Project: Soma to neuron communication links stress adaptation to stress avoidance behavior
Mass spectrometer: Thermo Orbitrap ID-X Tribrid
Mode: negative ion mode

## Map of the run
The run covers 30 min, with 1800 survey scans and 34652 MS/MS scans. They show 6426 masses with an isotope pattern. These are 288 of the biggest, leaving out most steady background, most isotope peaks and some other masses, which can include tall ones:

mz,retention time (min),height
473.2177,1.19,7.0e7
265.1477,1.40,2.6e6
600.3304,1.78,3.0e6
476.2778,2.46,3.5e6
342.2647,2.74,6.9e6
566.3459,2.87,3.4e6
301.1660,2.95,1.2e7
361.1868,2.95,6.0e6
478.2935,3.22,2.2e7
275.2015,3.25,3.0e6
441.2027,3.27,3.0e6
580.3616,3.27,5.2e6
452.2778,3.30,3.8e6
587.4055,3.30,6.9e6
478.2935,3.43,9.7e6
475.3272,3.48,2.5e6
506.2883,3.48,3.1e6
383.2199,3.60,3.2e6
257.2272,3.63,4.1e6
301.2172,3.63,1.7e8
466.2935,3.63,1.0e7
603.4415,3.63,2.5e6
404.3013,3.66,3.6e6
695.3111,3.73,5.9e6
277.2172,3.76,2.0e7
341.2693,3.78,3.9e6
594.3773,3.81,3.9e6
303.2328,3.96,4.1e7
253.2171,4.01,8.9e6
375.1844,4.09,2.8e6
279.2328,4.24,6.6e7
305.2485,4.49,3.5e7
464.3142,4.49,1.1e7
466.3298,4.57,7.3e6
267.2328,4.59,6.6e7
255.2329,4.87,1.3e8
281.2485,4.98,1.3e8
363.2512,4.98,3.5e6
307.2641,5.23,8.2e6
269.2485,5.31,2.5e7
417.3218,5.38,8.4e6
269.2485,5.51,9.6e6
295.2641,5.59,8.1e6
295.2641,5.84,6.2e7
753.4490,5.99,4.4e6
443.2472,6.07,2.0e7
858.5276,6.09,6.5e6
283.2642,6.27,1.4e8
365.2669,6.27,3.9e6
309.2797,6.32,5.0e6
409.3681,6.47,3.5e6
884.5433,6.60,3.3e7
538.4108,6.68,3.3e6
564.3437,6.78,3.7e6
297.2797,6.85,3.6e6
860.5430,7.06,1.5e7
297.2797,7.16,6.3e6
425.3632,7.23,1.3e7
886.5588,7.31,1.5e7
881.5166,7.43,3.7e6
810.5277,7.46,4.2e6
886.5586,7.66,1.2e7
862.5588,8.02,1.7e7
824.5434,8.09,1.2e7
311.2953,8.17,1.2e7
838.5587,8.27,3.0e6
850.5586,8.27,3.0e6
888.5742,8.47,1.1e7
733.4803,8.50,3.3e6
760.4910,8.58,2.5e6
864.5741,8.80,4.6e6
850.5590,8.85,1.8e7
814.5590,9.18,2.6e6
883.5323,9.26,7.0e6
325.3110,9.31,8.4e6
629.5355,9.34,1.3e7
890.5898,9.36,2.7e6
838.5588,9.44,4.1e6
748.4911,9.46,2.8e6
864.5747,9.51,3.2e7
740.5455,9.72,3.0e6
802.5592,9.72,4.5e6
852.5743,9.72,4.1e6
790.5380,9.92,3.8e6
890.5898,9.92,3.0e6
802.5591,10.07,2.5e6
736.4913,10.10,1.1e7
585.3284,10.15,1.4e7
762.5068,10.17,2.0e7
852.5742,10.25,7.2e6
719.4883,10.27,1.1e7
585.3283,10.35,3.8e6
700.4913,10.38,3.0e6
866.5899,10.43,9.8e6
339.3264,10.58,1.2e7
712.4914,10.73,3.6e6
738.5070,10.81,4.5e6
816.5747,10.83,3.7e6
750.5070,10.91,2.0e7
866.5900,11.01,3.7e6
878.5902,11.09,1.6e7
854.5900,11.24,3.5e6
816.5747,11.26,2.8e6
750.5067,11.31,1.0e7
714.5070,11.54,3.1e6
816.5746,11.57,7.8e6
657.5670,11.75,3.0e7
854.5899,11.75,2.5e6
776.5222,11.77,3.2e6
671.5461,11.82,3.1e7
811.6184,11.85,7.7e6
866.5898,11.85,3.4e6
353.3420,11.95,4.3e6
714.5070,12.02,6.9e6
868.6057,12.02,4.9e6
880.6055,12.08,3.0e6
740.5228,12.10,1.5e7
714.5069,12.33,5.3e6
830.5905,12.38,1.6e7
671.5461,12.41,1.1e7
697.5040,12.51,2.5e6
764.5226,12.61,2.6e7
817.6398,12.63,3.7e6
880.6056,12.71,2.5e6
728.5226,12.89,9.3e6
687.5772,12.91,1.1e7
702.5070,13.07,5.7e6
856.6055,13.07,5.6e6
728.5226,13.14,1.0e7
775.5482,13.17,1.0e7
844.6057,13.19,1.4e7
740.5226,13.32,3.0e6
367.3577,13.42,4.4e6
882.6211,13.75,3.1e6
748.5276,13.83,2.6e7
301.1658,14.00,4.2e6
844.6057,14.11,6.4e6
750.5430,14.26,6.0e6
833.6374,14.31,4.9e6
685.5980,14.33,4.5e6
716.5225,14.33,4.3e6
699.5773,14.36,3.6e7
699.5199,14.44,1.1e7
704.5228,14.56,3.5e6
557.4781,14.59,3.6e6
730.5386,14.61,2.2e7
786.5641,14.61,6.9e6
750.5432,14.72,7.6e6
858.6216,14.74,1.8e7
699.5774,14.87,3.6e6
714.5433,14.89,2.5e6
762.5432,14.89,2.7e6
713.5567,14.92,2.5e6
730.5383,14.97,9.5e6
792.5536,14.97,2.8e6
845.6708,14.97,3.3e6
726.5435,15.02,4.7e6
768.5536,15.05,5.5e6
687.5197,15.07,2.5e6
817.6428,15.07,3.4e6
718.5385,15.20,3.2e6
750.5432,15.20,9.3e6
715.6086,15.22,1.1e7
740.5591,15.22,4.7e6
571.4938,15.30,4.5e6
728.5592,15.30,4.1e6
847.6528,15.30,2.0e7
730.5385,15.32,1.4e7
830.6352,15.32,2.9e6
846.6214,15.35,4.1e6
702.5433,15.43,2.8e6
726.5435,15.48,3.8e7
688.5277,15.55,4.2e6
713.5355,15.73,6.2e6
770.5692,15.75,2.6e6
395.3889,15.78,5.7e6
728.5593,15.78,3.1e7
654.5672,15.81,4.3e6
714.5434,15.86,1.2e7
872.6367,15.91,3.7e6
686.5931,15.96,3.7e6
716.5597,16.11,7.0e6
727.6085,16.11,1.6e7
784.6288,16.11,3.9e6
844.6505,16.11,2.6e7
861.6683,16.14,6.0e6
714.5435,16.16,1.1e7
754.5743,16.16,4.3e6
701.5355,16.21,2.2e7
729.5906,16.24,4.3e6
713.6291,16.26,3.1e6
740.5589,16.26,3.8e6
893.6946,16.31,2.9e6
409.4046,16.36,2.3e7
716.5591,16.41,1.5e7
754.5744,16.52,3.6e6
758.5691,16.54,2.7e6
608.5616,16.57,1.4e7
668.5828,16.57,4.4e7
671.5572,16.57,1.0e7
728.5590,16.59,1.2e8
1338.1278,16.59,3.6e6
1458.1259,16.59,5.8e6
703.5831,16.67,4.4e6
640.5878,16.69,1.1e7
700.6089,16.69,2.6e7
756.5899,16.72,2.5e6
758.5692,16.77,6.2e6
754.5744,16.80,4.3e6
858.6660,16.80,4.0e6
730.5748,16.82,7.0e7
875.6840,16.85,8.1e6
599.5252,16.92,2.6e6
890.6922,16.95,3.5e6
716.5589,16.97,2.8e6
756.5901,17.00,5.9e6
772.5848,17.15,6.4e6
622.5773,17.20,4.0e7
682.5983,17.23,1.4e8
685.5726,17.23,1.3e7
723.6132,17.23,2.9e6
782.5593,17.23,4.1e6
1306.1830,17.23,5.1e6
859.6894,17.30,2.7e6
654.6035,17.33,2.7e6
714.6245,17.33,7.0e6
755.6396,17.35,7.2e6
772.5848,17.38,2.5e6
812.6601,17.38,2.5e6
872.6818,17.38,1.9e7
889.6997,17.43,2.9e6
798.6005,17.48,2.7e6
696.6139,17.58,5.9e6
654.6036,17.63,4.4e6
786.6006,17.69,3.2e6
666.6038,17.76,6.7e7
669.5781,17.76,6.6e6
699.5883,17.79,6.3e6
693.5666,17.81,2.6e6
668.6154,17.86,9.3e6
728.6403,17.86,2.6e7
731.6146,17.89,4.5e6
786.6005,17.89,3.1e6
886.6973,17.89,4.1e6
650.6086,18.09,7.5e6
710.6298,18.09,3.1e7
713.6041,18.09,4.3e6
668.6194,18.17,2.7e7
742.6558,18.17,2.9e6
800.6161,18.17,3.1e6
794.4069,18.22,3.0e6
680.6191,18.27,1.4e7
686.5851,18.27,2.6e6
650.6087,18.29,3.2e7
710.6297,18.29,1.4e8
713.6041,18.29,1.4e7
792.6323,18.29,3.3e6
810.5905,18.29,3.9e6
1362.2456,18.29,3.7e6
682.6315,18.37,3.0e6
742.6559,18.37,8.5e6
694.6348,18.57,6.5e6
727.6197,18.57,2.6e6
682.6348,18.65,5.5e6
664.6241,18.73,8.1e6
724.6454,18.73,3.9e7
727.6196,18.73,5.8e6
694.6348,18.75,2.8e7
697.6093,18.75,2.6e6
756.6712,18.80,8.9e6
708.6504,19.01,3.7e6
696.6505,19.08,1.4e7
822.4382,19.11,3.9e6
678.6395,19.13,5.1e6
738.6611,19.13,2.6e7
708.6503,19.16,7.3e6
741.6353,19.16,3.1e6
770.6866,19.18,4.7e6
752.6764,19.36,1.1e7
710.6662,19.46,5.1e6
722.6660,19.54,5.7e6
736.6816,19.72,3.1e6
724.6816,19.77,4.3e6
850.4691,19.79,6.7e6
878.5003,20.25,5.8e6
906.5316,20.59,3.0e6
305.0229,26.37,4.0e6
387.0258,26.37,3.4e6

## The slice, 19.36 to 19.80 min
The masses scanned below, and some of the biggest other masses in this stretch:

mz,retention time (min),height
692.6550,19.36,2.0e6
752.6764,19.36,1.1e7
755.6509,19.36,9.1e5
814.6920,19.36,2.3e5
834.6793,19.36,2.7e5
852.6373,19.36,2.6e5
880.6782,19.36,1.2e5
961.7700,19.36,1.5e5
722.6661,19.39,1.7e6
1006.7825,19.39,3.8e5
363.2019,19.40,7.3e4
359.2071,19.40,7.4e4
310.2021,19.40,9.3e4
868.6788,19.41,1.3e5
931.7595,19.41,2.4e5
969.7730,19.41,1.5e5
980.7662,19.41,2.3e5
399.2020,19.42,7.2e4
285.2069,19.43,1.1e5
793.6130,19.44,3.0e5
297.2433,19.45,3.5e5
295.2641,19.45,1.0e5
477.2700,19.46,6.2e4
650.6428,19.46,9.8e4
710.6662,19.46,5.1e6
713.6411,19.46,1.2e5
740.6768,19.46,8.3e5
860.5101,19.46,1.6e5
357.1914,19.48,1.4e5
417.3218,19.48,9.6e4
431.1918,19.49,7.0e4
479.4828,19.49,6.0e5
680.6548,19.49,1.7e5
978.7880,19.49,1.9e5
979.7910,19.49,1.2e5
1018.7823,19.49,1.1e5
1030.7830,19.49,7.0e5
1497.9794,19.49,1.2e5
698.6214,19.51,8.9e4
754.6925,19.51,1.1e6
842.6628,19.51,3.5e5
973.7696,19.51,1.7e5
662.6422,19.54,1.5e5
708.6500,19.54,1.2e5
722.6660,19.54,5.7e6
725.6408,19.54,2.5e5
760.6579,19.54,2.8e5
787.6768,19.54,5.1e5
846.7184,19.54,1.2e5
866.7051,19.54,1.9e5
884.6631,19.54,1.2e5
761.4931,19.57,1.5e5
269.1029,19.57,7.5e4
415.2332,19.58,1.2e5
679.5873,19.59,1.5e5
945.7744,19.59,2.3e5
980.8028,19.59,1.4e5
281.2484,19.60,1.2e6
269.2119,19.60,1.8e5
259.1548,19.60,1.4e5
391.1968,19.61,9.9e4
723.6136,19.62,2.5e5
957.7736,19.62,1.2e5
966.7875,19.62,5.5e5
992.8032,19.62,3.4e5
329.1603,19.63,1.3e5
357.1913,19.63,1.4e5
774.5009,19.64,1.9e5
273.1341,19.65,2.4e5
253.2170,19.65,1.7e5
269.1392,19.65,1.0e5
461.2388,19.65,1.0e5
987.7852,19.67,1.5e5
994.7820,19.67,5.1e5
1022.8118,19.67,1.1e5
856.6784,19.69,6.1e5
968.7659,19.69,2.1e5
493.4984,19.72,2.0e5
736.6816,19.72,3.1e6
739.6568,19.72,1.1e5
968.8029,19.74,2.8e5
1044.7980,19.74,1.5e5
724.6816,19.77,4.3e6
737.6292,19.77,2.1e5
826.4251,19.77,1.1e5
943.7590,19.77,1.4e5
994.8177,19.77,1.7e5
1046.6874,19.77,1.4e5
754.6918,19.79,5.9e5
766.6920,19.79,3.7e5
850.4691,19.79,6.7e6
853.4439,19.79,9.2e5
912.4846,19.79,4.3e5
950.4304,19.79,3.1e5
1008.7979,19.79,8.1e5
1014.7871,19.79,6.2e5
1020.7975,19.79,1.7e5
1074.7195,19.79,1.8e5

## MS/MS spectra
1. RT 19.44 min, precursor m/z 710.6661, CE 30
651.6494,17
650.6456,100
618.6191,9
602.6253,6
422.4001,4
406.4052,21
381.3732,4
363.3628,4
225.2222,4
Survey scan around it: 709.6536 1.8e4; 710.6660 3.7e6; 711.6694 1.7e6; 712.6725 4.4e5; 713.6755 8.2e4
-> The ion is C44H88NO5-. Likely class: Sphingolipids.
Peak formulas, by exact mass:
- 363.3628 C25H47O-
- 406.4052 C27H52NO-
- 422.4001 C27H52NO2-
- 602.6253 C41H80NO-
- 618.6191 C41H80NO2-
- 650.6456 C42H84NO3-

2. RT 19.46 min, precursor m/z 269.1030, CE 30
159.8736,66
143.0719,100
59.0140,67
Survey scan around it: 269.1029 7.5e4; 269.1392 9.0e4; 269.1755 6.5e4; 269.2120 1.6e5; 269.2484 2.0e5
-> Tentative composition C13H17O6-. The spectrum may be mixed.
Peak formulas, by exact mass:
- 59.0140 C2H3O2-
- 143.0719 C7H11O3-

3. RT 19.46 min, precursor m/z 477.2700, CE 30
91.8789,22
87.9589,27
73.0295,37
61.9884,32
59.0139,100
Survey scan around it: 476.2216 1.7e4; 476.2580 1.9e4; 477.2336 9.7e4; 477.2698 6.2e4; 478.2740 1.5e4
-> Tentative composition C23H41O10-. This ion alone may not settle the call. The spectrum may be mixed.
Peak formulas, by exact mass:
- 59.0139 C2H3O2-
- 73.0295 C3H5O2-

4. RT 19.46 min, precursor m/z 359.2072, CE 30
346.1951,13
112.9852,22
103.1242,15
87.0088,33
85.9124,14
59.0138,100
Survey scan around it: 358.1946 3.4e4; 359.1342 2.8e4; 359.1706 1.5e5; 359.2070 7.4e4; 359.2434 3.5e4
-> The ion is C18H31O7-. This scan alone may not settle the call. The spectrum may be mixed.
Peak formulas, by exact mass:
- 59.0138 C2H3O2-
- 87.0088 C3H3O3-

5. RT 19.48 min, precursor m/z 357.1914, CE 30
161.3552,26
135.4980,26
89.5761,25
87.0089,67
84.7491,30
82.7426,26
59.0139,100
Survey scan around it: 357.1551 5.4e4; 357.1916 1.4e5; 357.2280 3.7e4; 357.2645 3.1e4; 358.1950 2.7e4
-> The ion is C18H29O7-.
Peak formulas, by exact mass:
- 59.0139 C2H3O2-
- 87.0089 C3H3O3-

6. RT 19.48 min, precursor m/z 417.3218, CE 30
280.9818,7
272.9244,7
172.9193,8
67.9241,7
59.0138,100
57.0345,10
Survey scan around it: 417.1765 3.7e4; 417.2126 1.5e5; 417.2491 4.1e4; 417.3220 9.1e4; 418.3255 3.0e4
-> The ion is C23H45O6-. This scan alone may not settle the call. The spectrum may be mixed.
Peak formulas, by exact mass:
- 57.0345 C3H5O-
- 59.0138 C2H3O2-

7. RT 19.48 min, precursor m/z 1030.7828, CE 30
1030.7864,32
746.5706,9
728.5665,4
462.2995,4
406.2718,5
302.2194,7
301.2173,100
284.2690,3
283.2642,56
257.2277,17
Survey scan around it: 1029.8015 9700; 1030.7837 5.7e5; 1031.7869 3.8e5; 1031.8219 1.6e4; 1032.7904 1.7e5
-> Likely formula C61H110NO9P ([M-H]-, ion C61H109NO9P-). Likely class: Glycerophospholipids.
Peak formulas, by exact mass:
- 257.2277 C19H29-
- 283.2642 C18H35O2-
- 301.2173 C20H29O2-
- 406.2718 C20H41NO5P-
- 746.5706 C41H81NO8P-
- 1030.7864 C61H109NO9P- precursor

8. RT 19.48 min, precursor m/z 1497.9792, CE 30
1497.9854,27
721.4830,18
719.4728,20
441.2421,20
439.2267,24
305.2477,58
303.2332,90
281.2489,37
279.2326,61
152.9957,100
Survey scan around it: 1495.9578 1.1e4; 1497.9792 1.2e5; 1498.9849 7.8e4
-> Likely formula C85H144O17P2 ([M-H]-, ion C85H143O17P2-). Likely class: Glycerophospholipids.
Peak formulas, by exact mass:
- 152.9957 C3H6O5P-
- 279.2326 C18H31O2-
- 281.2489 C18H33O2-
- 303.2332 C20H31O2-
- 305.2477 C20H33O2-
- 439.2267 C30H31O3-
- 1497.9854 C85H143O17P2- precursor

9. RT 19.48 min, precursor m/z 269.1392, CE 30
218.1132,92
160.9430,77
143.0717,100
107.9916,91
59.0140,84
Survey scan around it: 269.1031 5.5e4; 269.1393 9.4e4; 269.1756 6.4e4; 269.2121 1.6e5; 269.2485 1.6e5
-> Tentative composition C14H21O5-. This scan alone may not settle the call. The spectrum may be mixed.

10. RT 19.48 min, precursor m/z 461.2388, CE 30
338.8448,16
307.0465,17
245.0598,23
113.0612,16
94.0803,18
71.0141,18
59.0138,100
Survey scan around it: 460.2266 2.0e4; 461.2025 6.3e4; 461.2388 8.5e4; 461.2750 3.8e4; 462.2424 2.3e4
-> Tentative composition C22H37O10-. The spectrum may be mixed.
Peak formulas, by exact mass:
- 59.0138 C2H3O2-
- 71.0141 C3H3O2-
- 113.0612 C6H9O2-
- 245.0598 C17H9O2-

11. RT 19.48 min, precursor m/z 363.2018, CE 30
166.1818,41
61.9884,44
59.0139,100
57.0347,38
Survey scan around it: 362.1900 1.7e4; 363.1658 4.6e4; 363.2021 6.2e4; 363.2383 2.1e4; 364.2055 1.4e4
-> Tentative composition C17H31O8-. The spectrum may be mixed.
Peak formulas, by exact mass:
- 57.0347 C3H5O-
- 59.0139 C2H3O2-

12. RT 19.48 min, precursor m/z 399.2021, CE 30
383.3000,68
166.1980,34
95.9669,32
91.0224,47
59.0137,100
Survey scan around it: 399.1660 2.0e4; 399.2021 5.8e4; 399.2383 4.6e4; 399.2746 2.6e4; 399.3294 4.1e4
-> Tentative composition C20H31O8-. This scan alone may not settle the call. Some main peaks are unassigned, so the spectrum may be mixed. The spectrum may be mixed.

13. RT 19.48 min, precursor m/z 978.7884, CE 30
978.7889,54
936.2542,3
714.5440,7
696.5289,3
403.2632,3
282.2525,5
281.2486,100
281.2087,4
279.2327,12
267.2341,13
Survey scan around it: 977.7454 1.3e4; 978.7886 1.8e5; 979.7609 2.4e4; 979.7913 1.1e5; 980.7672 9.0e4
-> Likely formula C58H110NO8P ([M-H]-, ion C58H109NO8P-). Likely class: Glycerophospholipids.
Peak formulas, by exact mass:
- 279.2327 C18H31O2-
- 281.2486 C18H33O2-
- 714.5440 C40H77NO7P-
- 978.7889 C58H109NO8P- precursor
Structure candidates for C58H110NO8P [M-H]-, most likely first:
- CCCCCCCCC=CCCCCCCCC(=O)NCCOP(=O)(O)OCC(COC=CCCCCCCCCCCCCC(C)C)OC(=O)CCCCC=CCCCCCCCCCCC: 19%
- CCCCCCCCC=CCCCCCCC=COCC(COP(=O)(O)OCCNC(=O)CCCCCCCC=CCCCCCCCC)OC(=O)CCCCCCCCCCCCCCCC: 4%
- not listed: 77%

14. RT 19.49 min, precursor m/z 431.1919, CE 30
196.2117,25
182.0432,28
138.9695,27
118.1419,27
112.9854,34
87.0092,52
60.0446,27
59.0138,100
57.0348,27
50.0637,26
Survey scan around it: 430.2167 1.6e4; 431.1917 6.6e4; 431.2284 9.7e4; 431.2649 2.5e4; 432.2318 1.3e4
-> Tentative composition C20H31O10-. The spectrum may be mixed.
Peak formulas, by exact mass:
- 57.0348 C3H5O-
- 59.0138 C2H3O2-
- 87.0092 C3H3O3-

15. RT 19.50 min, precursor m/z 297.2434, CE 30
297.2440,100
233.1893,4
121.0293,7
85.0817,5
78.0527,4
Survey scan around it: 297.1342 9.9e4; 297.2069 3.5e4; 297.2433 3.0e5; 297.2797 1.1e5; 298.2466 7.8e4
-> The ion is C18H33O3-. This scan alone may not settle the call. The spectrum may be mixed.

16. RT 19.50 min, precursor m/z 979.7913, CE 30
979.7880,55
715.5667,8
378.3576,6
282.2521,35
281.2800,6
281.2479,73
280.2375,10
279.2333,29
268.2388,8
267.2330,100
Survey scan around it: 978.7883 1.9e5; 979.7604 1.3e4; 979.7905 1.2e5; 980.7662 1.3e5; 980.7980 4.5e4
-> [M-H]- of C58H110NO8P; a weak lead is CCCCCCCCC=CCCCCCCCC(=O)NCCOP(=O)(O)OCC(COC=CCCCCCCCCCCCCC(C)C)OC(=O)CCCCCCCC=CCCCCCCCC or something close to it. Likely class: Glycerophospholipids. What was isolated is the M+1 isotope of that ion.

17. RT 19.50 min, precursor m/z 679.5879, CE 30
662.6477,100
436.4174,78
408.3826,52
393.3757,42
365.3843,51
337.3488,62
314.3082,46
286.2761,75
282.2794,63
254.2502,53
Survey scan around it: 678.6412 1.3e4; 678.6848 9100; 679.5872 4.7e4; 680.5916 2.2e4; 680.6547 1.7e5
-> Tentative composition C42H79O6-. This scan alone may not settle the call. Some main peaks are unassigned, so the spectrum may be mixed.

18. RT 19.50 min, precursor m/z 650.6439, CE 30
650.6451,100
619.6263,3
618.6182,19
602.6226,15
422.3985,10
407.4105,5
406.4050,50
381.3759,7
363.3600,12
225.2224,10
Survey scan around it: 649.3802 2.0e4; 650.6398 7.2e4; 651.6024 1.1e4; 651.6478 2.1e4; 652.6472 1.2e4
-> Elutes with scan 1, and together they fit one molecule, C42H85NO3, as [M+CH3COO]- there and [M-H]- here. The ion is then C42H84NO3-.
Peak formulas, by exact mass:
- 225.2224 C15H29O-
- 406.4050 C27H52NO-
- 602.6226 C41H80NO-
- 618.6182 C41H80NO2-
- 650.6451 C42H84NO3- precursor

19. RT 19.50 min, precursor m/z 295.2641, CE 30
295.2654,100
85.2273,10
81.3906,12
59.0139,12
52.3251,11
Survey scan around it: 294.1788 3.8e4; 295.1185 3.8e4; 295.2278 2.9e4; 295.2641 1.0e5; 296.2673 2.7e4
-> Tentative composition C19H35O2-. This ion alone may not settle the call.

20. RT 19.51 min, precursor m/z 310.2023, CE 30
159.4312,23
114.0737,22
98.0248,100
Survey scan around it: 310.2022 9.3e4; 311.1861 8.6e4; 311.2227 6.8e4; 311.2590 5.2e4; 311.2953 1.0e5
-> Likely formula C17H29NO4 ([M-H]-, ion C17H28NO4-). This scan alone may not settle the call.
Peak formulas, by exact mass:
- 98.0248 C4H4NO2-

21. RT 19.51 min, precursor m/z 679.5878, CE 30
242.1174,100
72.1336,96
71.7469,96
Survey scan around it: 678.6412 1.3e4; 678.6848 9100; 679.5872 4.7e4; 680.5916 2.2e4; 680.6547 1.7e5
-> Tentative composition C42H79O6-. This scan alone may not settle the call.

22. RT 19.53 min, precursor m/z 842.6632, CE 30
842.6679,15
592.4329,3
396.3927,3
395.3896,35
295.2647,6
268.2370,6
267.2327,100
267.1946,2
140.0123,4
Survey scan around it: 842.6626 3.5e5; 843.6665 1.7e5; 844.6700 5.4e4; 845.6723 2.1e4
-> Fragments are those of a phosphatidylethanolamine. Mass fits PE 17:1_26:0, C48H94NO8P, as [M-H]-.
Peak formulas, by exact mass:
- 267.2327 C17H31O2-
- 295.2647 C19H35O2-
- 395.3896 C26H51O2-
- 842.6679 C48H93NO8P- precursor

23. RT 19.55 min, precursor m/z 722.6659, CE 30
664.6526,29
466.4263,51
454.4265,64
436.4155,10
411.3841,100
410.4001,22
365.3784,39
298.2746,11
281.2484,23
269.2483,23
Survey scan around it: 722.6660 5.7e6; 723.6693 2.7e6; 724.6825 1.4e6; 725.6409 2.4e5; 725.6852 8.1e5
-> Lipid Cer 45:1;O4 (C45H89NO5, [M-H]-); chains and positions are not fixed.
Peak formulas, by exact mass:
- 269.2483 C17H33O2-
- 281.2484 C18H33O2-
- 298.2746 C18H36NO2-
- 365.3784 C25H49O-
- 410.4001 C26H52NO2-
- 411.3841 C26H51O3-
- 436.4155 C28H54NO2-
- 454.4265 C28H56NO3-
- 466.4263 C29H56NO3-

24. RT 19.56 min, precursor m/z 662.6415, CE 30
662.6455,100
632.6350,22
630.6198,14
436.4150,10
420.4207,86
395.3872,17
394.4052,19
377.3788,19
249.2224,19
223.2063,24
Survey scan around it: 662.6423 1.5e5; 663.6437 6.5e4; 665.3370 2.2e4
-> Likely formula C43H85NO3 ([M-H]-, ion C43H84NO3-). Likely class: Sphingolipids.
Peak formulas, by exact mass:
- 223.2063 C15H27O-
- 249.2224 C17H29O-
- 377.3788 C26H49O-
- 394.4052 C26H52NO-
- 420.4207 C28H54NO-
- 436.4150 C28H54NO2-
- 630.6198 C42H80NO2-
- 632.6350 C42H82NO2-
- 662.6455 C43H84NO3- precursor

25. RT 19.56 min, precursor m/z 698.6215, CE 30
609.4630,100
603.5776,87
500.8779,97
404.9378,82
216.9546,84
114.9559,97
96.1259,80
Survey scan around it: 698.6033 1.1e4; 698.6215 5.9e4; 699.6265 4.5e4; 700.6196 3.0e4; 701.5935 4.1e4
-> Appears at about the same time as scan 24, and the two masses fit one molecule, C43H85NO3, as [M-H]- there and [M+Cl]- here. Going by this scan only: Reads as inorganic or metal-containing ion.

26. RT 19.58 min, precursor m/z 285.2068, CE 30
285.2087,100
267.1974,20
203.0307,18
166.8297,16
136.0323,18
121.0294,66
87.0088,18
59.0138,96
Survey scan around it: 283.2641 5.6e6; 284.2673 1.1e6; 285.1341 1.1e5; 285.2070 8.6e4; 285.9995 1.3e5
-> The ion is C16H29O4-.
Peak formulas, by exact mass:
- 59.0138 C2H3O2-
- 87.0088 C3H3O3-
- 121.0294 C7H5O2-
- 267.1974 C16H27O3-
- 285.2087 C16H29O4- precursor

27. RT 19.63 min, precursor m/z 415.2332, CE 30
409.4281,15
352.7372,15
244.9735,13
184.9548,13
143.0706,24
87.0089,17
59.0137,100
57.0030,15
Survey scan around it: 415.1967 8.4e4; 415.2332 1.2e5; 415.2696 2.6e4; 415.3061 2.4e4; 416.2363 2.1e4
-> The ion is C21H35O8-.
Peak formulas, by exact mass:
- 59.0137 C2H3O2-
- 87.0089 C3H3O3-
- 143.0706 C7H11O3-

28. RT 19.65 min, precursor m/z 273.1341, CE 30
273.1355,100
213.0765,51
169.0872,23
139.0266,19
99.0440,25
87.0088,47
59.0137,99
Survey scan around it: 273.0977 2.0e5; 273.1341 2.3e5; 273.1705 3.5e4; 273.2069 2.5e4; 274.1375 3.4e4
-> The ion is C13H21O6-.
Peak formulas, by exact mass:
- 59.0137 C2H3O2-
- 87.0088 C3H3O3-
- 169.0872 C9H13O3-
- 213.0765 C10H13O5-
- 273.1355 C13H21O6- precursor

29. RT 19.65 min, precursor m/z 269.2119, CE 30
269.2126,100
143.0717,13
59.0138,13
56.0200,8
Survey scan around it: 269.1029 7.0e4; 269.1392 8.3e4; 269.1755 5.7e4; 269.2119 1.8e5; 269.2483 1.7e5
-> The ion is C16H29O3-.
Peak formulas, by exact mass:
- 59.0138 C2H3O2-
- 143.0717 C7H11O3-
- 269.2126 C16H29O3- precursor

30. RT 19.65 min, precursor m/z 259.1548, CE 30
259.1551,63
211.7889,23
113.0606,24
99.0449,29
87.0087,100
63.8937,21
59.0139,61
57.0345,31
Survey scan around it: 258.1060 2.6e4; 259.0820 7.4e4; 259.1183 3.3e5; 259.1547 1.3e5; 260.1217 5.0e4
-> The ion is C13H23O5-.
Peak formulas, by exact mass:
- 57.0345 C3H5O-
- 59.0139 C2H3O2-
- 87.0087 C3H3O3-
- 99.0449 C5H7O2-
- 113.0606 C6H9O2-
- 259.1551 C13H23O5- precursor

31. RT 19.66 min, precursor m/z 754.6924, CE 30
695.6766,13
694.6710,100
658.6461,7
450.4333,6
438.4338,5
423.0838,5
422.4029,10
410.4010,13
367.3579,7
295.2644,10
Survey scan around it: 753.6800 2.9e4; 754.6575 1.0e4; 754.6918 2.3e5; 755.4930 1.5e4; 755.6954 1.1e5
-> Lipid Cer 44:0;O3 (C44H89NO4, [M+CH3COO]-); chains and positions are not fixed.
Peak formulas, by exact mass:
- 295.2644 C19H35O2-
- 367.3579 C24H47O2-
- 410.4010 C26H52NO2-
- 694.6710 C44H88NO4-

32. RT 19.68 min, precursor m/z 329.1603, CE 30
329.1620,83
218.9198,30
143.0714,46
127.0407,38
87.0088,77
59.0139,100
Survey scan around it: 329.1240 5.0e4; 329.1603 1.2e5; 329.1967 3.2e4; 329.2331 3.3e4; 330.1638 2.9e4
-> The ion is C16H25O7-.
Peak formulas, by exact mass:
- 59.0139 C2H3O2-
- 87.0088 C3H3O3-
- 127.0407 C6H7O3-
- 143.0714 C7H11O3-
- 329.1620 C16H25O7- precursor

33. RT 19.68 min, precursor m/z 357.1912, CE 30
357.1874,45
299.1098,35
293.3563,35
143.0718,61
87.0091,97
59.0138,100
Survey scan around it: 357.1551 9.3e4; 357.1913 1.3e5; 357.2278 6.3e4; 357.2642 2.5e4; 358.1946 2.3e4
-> The ion is C18H29O7-.
Peak formulas, by exact mass:
- 59.0138 C2H3O2-
- 87.0091 C3H3O3-
- 143.0718 C7H11O3-
- 357.1874 C18H29O7- precursor

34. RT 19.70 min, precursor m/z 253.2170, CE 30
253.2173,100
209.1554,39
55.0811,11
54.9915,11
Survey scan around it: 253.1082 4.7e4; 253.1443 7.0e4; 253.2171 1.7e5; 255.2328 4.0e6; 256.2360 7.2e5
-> The ion is C16H29O2-.
Peak formulas, by exact mass:
- 209.1554 C13H21O2-
- 253.2173 C16H29O2- precursor

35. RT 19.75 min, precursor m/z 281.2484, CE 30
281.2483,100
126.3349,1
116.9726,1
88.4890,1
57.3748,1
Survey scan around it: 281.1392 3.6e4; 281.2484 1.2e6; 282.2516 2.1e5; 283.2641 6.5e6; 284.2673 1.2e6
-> Tentative composition C18H33O2-. This scan alone may not settle the call.

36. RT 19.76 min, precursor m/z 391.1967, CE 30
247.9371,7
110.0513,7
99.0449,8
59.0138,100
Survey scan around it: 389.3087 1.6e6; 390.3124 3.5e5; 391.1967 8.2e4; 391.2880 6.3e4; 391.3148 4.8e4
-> The ion is C18H31O9-.
Peak formulas, by exact mass:
- 59.0138 C2H3O2-
- 99.0449 C5H7O2-

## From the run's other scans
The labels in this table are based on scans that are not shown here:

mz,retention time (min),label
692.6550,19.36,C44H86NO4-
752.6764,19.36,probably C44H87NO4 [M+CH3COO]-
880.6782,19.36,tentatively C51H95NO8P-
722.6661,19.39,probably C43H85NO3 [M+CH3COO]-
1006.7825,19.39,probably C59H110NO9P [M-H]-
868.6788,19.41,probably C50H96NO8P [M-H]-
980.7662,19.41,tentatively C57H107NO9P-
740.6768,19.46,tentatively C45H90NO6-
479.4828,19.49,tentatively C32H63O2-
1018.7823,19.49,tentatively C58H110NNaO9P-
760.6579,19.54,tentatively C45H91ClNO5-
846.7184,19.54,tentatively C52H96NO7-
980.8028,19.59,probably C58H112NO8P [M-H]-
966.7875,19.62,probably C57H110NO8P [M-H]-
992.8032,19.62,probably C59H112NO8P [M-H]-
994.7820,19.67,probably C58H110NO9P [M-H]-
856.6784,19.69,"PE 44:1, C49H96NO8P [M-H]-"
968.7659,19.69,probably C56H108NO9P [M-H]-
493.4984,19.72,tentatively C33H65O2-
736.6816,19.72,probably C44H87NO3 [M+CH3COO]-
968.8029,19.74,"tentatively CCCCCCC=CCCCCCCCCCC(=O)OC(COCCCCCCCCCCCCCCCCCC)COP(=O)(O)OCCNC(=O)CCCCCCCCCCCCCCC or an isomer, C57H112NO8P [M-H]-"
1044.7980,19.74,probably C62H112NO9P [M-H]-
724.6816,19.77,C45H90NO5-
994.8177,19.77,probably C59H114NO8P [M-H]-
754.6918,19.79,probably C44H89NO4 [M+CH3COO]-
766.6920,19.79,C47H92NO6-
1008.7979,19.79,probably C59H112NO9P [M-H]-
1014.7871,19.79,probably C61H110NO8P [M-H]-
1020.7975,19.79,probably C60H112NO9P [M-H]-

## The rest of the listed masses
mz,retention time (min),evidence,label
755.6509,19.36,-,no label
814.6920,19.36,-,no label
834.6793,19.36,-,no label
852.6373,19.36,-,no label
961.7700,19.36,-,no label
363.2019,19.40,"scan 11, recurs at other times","tentatively C17H31O8- (the spectrum may be mixed) (perhaps background, or a peak's tail)"
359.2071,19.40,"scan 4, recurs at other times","probably C18H31O7- (the spectrum may be mixed) (perhaps background, or a peak's tail)"
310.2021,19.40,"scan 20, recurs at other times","probably C17H29NO4 [M-H]- (perhaps background, or a peak's tail)"
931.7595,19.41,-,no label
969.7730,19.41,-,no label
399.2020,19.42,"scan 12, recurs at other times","tentatively C20H31O8- (the spectrum may be mixed) (perhaps background, or a peak's tail)"
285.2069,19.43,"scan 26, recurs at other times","C16H29O4- (perhaps background, or a peak's tail)"
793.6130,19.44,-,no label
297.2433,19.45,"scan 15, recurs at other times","probably C18H33O3- (the spectrum may be mixed) (perhaps background, or a peak's tail)"
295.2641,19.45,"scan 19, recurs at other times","tentatively C19H35O2- (perhaps background, or a peak's tail)"
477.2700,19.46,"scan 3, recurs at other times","tentatively C23H41O10- (the spectrum may be mixed) (perhaps background, or a peak's tail)"
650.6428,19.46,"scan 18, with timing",probably [M-H]- of the molecule that gives 710.6662 (C42H85NO3)
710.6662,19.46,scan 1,"C44H88NO5-, which with 650.6428 and 713.6411 fits [M+CH3COO]- of C42H85NO3"
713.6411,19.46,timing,probably [M+NO3]- of the molecule that gives 710.6662 (C42H85NO3)
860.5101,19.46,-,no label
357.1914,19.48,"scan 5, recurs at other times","C18H29O7- (perhaps background, or a peak's tail)"
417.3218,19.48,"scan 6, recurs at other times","probably C23H45O6- (the spectrum may be mixed) (perhaps background, or a peak's tail)"
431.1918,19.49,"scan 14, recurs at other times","tentatively C20H31O10- (the spectrum may be mixed) (perhaps background, or a peak's tail)"
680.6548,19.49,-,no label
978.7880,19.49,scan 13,probably C58H110NO8P [M-H]-
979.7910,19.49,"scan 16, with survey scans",probably an isotope peak of 978.7880
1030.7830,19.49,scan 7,probably C61H110NO9P [M-H]-
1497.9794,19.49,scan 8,probably C85H144O17P2 [M-H]-
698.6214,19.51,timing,probably [M+Cl]- of the molecule that gives 662.6422 (C43H85NO3)
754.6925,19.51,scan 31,"Cer 44:0;O3, C44H89NO4 [M+CH3COO]-"
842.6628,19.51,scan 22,"PE 17:1_26:0, C48H94NO8P [M-H]-"
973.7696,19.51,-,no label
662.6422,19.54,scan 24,probably C43H85NO3 [M-H]-
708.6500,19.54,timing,probably [M+HCOO]- of the molecule that gives 662.6422 (C43H85NO3)
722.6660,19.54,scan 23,"Cer 45:1;O4, C45H89NO5 [M-H]-"
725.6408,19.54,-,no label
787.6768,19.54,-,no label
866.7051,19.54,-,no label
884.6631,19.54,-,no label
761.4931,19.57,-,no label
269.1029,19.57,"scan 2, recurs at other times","tentatively C13H17O6- (the spectrum may be mixed) (perhaps background, or a peak's tail)"
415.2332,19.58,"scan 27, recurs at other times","C21H35O8- (perhaps background, or a peak's tail)"
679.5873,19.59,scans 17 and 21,tentatively C42H79O6- (the spectrum may be mixed)
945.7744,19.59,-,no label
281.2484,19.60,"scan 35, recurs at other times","tentatively C18H33O2- (perhaps background, or a peak's tail)"
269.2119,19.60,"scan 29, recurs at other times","C16H29O3- (perhaps background, or a peak's tail)"
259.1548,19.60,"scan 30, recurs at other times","C13H23O5- (perhaps background, or a peak's tail)"
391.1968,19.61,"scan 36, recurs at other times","C18H31O9- (perhaps background, or a peak's tail)"
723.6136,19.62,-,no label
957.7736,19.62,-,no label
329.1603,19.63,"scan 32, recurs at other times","C16H25O7- (perhaps background, or a peak's tail)"
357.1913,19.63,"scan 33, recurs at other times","C18H29O7- (perhaps background, or a peak's tail)"
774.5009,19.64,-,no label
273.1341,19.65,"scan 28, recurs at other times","C13H21O6- (perhaps background, or a peak's tail)"
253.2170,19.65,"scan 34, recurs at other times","C16H29O2- (perhaps background, or a peak's tail)"
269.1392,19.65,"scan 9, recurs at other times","tentatively C14H21O5- (the spectrum may be mixed) (perhaps background, or a peak's tail)"
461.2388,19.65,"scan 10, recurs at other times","tentatively C22H37O10- (the spectrum may be mixed) (perhaps background, or a peak's tail)"
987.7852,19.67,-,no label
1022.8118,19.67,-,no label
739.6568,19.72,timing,probably [M+NO3]- of the molecule that gives 736.6816 (C44H87NO3)
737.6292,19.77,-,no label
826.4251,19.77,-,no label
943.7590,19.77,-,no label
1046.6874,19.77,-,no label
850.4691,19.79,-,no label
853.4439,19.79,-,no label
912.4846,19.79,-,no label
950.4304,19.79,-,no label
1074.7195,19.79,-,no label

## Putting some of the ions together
- At 19.46 min, 3 masses probably come from one molecule, C42H85NO3: 710.6662 [M+CH3COO]-, 650.6428 [M-H]- and 713.6411 [M+NO3]-.
- At 19.54 min, 3 masses probably come from one molecule, C43H85NO3: 662.6422 [M-H]-, 708.6500 [M+HCOO]- and 698.6214 [M+Cl]-.
- At 19.72 min, 2 masses probably come from one molecule, C44H87NO3: 736.6816 [M+CH3COO]- and 739.6568 [M+NO3]-.